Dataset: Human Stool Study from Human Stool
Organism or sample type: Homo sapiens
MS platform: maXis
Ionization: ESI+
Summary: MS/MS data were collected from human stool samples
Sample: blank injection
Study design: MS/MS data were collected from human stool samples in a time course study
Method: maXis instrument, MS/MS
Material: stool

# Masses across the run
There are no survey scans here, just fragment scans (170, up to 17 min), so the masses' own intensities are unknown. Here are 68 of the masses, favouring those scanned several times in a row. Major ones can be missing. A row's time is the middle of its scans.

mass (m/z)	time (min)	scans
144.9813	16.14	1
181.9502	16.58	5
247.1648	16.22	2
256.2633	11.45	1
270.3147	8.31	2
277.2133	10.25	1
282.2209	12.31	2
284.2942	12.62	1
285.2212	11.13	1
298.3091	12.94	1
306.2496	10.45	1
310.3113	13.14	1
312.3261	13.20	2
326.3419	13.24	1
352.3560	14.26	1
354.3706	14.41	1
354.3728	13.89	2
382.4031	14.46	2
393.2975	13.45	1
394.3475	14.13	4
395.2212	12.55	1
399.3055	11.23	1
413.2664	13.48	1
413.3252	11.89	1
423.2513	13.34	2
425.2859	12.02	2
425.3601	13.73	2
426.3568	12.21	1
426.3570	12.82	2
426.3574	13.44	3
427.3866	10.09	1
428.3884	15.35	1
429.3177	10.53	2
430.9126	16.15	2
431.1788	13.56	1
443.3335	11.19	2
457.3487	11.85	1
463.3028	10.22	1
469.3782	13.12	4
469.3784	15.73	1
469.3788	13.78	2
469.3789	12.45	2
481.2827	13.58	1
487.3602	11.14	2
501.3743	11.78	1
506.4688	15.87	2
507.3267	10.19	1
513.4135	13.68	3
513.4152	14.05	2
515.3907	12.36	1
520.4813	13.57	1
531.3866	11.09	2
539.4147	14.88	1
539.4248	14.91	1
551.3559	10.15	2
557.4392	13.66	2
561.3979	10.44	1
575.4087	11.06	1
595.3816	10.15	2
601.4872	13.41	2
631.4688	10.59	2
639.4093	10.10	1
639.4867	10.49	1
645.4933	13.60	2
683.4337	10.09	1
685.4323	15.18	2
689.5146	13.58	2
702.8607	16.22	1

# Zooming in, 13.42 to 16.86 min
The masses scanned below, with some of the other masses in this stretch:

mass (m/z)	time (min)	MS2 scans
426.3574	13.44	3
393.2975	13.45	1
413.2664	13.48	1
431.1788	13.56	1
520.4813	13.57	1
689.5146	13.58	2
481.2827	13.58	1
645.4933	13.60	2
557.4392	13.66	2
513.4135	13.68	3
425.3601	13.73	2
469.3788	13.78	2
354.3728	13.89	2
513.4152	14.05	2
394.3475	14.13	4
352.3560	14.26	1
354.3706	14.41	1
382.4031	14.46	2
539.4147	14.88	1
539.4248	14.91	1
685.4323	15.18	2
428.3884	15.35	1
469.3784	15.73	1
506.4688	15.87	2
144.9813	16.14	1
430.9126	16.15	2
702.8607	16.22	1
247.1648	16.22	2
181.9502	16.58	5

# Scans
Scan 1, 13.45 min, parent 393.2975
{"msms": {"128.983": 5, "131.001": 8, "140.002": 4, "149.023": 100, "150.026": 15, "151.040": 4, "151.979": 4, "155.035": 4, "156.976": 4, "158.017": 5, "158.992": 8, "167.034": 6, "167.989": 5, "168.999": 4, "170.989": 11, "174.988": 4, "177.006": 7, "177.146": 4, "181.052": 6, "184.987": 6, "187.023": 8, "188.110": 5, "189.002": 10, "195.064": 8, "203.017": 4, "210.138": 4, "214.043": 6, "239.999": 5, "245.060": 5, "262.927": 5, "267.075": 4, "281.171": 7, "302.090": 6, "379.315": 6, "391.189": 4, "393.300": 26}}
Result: Tentative composition C22H42NaO4+. A better scan would help confirm this.

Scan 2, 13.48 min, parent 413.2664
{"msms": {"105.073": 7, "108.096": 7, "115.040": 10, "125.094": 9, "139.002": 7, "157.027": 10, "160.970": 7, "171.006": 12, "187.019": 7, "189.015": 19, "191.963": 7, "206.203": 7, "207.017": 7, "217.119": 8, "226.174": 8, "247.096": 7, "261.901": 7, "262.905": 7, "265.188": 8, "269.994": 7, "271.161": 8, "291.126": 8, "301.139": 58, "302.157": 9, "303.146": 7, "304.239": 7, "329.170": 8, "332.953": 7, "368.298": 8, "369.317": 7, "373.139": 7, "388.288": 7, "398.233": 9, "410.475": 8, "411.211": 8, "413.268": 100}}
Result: Tentative composition C24H38NaO4+.

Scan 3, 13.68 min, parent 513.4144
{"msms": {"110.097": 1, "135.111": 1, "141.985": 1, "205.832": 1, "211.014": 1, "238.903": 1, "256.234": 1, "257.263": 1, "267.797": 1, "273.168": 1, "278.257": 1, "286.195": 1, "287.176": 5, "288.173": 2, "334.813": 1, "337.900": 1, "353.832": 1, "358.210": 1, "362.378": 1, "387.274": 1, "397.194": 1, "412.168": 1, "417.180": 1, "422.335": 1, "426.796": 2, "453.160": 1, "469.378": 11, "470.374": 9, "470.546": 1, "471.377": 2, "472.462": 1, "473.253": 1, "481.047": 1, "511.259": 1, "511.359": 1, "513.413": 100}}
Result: Small ions: 135.111 C5H15N2O2+, 110.097 C7H12N+.

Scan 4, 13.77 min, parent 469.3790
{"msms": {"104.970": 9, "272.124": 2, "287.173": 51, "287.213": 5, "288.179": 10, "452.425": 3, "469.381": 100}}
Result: Likely ditridecyl hydrogen phosphite, CCCCCCCCCCCCCOP(O)OCCCCCCCCCCCCC or a close isomer (C26H55O3P, [M+Na]+). Confidence 0.71.
Peak assignments: m/z 104.970 H3NaO3P+; m/z 287.173 C13H29NaO3P+; m/z 469.381 precursor

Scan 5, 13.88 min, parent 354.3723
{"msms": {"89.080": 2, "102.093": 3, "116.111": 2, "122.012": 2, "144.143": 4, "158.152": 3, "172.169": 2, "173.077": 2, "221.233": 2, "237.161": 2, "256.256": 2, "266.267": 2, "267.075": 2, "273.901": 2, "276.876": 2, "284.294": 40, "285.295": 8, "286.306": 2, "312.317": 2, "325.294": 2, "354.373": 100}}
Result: Likely amylamine-C18:0, CCCCCCCCCCCCCCCCCC(=O)NCCCCC or a close isomer (C23H47NO, [M+H]+). Confidence 0.75. Class: Fatty Acyls.
Peak assignments: m/z 172.169 C10H22NO+; m/z 284.294 C18H38NO+ loss of C5H10; m/z 354.373 precursor
Possible structures for C23H47NO [M+H]+ (probability): amylamine-C18:0, CCCCCCCCCCCCCCCCCC(=O)NCCCCC 0.10; N-(3-methylbutyl)octadecanamide, CCCCCCCCCCCCCCCCCC(=O)NCCC(C)C 0.06; N-octadecylpentanamide, CCCCCCCCCCCCCCCCCCNC(=O)CCCC 0.03; not listed 0.81

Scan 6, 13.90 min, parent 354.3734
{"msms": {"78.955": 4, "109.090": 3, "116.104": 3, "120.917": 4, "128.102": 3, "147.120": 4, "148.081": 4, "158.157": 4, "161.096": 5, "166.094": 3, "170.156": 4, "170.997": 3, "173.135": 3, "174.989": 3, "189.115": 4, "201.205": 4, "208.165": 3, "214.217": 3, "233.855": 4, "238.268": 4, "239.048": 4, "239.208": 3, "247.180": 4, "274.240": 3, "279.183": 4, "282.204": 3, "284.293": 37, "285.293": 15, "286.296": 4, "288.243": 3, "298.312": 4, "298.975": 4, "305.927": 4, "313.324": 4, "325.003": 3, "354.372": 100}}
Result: Ion C23H48NO+, likely [M+H]+ of C23H47NO; structure open.

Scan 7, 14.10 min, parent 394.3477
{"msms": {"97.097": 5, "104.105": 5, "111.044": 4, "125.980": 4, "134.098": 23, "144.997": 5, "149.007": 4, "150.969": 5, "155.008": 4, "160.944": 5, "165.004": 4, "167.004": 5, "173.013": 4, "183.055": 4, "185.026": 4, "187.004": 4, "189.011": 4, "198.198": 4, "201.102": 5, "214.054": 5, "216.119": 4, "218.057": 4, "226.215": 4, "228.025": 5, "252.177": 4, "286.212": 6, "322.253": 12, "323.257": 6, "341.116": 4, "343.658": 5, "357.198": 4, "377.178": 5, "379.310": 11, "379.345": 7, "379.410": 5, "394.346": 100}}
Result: The ion is C28H44N+. A better scan would help confirm this.

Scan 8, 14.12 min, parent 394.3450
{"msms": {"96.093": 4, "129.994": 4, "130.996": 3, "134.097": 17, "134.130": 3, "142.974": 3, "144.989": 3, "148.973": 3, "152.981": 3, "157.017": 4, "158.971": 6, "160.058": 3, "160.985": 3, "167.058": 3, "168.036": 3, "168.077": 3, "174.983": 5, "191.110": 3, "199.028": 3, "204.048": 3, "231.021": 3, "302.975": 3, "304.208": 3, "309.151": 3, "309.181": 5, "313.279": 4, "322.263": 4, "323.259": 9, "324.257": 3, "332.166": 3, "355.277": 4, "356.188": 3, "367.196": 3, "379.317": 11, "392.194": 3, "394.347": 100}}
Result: The ion is C28H44N+. A better scan would help confirm this.

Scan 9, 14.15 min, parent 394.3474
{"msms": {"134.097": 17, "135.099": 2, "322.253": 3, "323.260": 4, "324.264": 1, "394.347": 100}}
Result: Likely DODPA, CC(C)(C)CC(C)(C)c1ccc(Nc2ccc(C(C)(C)CC(C)(C)C)cc2)cc1 (C28H43N, [M+H]+). Confidence 0.71. Class: Benzene and substituted derivatives.
Peak assignments: m/z 134.097 C9H12N+; m/z 322.253 C23H32N+ from *C(C)(C)c1ccc(Nc2ccc(C(C)(C)CC(C)(C)C)cc2)cc1; m/z 394.347 precursor
Possible structures for C28H43N [M+H]+ (probability): DODPA, CC(C)(C)CC(C)(C)c1ccc(Nc2ccc(C(C)(C)CC(C)(C)C)cc2)cc1 0.71; CCCCCC(C)(C)c1ccc(Nc2ccc(C(C)(C)CCCCC)cc2)cc1 0.12; CCC(C)(C)C(C)(C)c1ccc(Nc2ccc(C(C)(C)C(C)(C)CC)cc2)cc1 0.04; not listed 0.13

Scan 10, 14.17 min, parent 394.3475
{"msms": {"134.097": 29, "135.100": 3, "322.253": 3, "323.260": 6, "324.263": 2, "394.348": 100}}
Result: [M+H]+ of C28H43N; best candidate, uncertain: DODPA, CC(C)(C)CC(C)(C)c1ccc(Nc2ccc(C(C)(C)CC(C)(C)C)cc2)cc1. Confidence 0.70. Class: Benzene and substituted derivatives.
Peak assignments: m/z 134.097 C9H12N+; m/z 322.253 C23H32N+ loss of C5H12; m/z 394.348 precursor
Possible structures for C28H43N [M+H]+ (probability): DODPA, CC(C)(C)CC(C)(C)c1ccc(Nc2ccc(C(C)(C)CC(C)(C)C)cc2)cc1 0.70; CCCCCC(C)(C)c1ccc(Nc2ccc(C(C)(C)CCCCC)cc2)cc1 0.12; CCC(C)(C)C(C)(C)c1ccc(Nc2ccc(C(C)(C)C(C)(C)CC)cc2)cc1 0.04; not listed 0.14

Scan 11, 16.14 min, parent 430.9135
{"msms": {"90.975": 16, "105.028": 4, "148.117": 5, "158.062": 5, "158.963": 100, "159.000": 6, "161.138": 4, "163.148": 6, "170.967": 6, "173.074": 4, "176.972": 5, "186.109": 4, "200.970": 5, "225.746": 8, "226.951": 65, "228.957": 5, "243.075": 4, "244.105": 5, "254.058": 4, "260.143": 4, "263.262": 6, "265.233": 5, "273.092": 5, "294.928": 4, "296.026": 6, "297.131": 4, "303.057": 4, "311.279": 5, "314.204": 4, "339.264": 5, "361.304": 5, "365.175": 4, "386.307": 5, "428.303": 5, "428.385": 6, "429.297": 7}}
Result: Reads as salt cluster ion. A better scan would help confirm this. Confidence 0.68.

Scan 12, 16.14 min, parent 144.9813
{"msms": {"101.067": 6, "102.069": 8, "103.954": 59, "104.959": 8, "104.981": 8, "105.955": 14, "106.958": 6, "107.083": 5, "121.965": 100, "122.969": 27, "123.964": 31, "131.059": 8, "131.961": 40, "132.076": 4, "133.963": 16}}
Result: Reads as inorganic or metal-containing ion. Confidence 0.80.

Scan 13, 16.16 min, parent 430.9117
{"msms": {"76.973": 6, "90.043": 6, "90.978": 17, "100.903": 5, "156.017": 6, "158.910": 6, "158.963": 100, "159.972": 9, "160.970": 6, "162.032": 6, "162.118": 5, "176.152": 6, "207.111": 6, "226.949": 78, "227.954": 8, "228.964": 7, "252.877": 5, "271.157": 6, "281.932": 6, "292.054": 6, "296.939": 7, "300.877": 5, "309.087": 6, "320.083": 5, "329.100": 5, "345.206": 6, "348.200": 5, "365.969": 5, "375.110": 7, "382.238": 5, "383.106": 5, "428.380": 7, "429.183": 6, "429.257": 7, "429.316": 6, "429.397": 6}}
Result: Reads as salt cluster ion. A better scan would help confirm this. Confidence 0.68.

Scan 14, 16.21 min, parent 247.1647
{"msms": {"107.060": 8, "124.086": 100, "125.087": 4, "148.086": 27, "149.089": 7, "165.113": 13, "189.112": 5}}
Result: Tentative composition C12H19N6+. Confidence 0.74.
Peak assignments: m/z 107.060 C6H7N2+; m/z 124.086 C6H10N3+; m/z 148.086 C8H10N3+ loss of C4H9N3; m/z 165.113 C8H13N4+ loss of C4H6N2; m/z 189.112 C10H13N4+ loss of C2H6N2

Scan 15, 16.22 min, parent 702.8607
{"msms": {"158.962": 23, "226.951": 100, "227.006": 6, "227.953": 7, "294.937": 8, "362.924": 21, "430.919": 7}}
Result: Reads as salt cluster ion. A better scan would help confirm this. Confidence 0.77.

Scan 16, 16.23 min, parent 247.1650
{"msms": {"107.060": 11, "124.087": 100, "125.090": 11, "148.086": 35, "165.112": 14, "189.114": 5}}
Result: Tentative composition C12H19N6+. Confidence 0.74.
Peak assignments: m/z 107.060 C6H7N2+; m/z 124.087 C6H10N3+; m/z 148.086 C8H10N3+ loss of C4H9N3; m/z 165.112 C8H13N4+ loss of C4H6N2; m/z 189.114 C10H13N4+ loss of C2H6N2

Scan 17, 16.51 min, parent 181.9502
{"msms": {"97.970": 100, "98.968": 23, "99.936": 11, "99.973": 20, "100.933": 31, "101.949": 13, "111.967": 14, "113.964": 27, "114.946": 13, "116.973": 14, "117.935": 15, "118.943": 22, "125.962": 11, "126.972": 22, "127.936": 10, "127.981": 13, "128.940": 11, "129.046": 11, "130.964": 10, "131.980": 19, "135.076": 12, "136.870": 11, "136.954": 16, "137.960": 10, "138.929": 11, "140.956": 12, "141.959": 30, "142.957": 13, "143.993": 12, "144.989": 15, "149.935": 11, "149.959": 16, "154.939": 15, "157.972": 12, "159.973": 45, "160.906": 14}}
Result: Reads as inorganic or metal-containing ion. A better scan would help confirm this. Confidence 0.78.

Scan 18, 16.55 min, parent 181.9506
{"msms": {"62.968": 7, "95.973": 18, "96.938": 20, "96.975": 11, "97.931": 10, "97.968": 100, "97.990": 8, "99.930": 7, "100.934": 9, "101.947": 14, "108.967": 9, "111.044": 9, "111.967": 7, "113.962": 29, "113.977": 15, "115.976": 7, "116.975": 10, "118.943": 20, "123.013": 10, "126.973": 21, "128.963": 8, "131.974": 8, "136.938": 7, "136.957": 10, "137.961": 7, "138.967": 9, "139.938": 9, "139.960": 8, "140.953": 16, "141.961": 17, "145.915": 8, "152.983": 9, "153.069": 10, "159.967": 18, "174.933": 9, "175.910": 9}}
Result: Reads as inorganic or metal-containing ion. A better scan would help confirm this. Confidence 0.78.

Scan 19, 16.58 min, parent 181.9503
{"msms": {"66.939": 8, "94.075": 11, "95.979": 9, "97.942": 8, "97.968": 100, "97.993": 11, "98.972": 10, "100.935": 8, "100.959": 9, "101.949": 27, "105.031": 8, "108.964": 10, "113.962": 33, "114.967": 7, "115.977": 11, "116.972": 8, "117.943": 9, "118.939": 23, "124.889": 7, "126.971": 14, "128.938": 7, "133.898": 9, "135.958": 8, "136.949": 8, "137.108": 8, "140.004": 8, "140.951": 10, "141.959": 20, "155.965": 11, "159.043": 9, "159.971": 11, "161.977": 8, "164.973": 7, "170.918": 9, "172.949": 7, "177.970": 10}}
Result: Reads as inorganic or metal-containing ion. A better scan would help confirm this. Confidence 0.78.

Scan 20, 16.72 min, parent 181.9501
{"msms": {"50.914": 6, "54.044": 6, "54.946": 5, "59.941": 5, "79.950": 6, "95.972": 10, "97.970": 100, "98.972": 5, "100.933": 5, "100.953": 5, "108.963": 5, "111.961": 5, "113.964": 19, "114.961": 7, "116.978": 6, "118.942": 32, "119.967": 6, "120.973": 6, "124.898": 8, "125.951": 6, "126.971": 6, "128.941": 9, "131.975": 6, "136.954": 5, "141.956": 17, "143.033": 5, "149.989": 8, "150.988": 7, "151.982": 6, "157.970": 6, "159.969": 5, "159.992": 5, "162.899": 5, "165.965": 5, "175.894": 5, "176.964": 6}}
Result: Reads as inorganic or metal-containing ion. Confidence 0.80.

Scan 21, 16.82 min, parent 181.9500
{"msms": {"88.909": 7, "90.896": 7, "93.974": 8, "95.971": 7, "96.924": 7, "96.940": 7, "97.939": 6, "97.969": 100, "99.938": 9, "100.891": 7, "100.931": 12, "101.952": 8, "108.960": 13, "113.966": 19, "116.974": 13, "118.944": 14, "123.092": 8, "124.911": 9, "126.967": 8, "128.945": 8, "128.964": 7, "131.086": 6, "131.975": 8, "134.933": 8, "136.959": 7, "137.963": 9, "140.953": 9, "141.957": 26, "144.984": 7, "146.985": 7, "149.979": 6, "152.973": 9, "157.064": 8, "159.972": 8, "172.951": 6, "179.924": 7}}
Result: Reads as inorganic or metal-containing ion. A better scan would help confirm this. Confidence 0.78.

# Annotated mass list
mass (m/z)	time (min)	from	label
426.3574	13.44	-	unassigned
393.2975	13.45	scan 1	tentatively C22H42NaO4+
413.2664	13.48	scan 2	tentatively C24H38NaO4+
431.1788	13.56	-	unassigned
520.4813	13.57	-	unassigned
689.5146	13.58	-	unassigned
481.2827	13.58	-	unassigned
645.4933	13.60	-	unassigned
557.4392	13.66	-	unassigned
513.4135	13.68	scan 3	unassigned
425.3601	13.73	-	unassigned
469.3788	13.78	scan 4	likely ditridecyl hydrogen phosphite or an isomer, C26H55O3P [M+Na]+, usually a lab contaminant
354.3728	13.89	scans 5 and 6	likely amylamine-C18:0 or an isomer, C23H47NO [M+H]+
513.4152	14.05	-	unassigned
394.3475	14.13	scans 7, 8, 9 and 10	likely DODPA, C28H43N [M+H]+, usually a lab contaminant
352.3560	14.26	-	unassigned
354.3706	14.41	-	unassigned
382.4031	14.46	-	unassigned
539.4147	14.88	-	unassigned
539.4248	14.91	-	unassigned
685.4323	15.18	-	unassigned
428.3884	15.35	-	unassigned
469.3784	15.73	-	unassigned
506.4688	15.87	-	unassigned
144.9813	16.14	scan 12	probably an inorganic or metal-containing ion
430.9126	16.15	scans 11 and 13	probably a salt cluster ion
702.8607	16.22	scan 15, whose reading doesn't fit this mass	unassigned
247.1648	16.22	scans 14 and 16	tentatively C12H19N6+
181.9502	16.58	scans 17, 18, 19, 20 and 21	probably an inorganic or metal-containing ion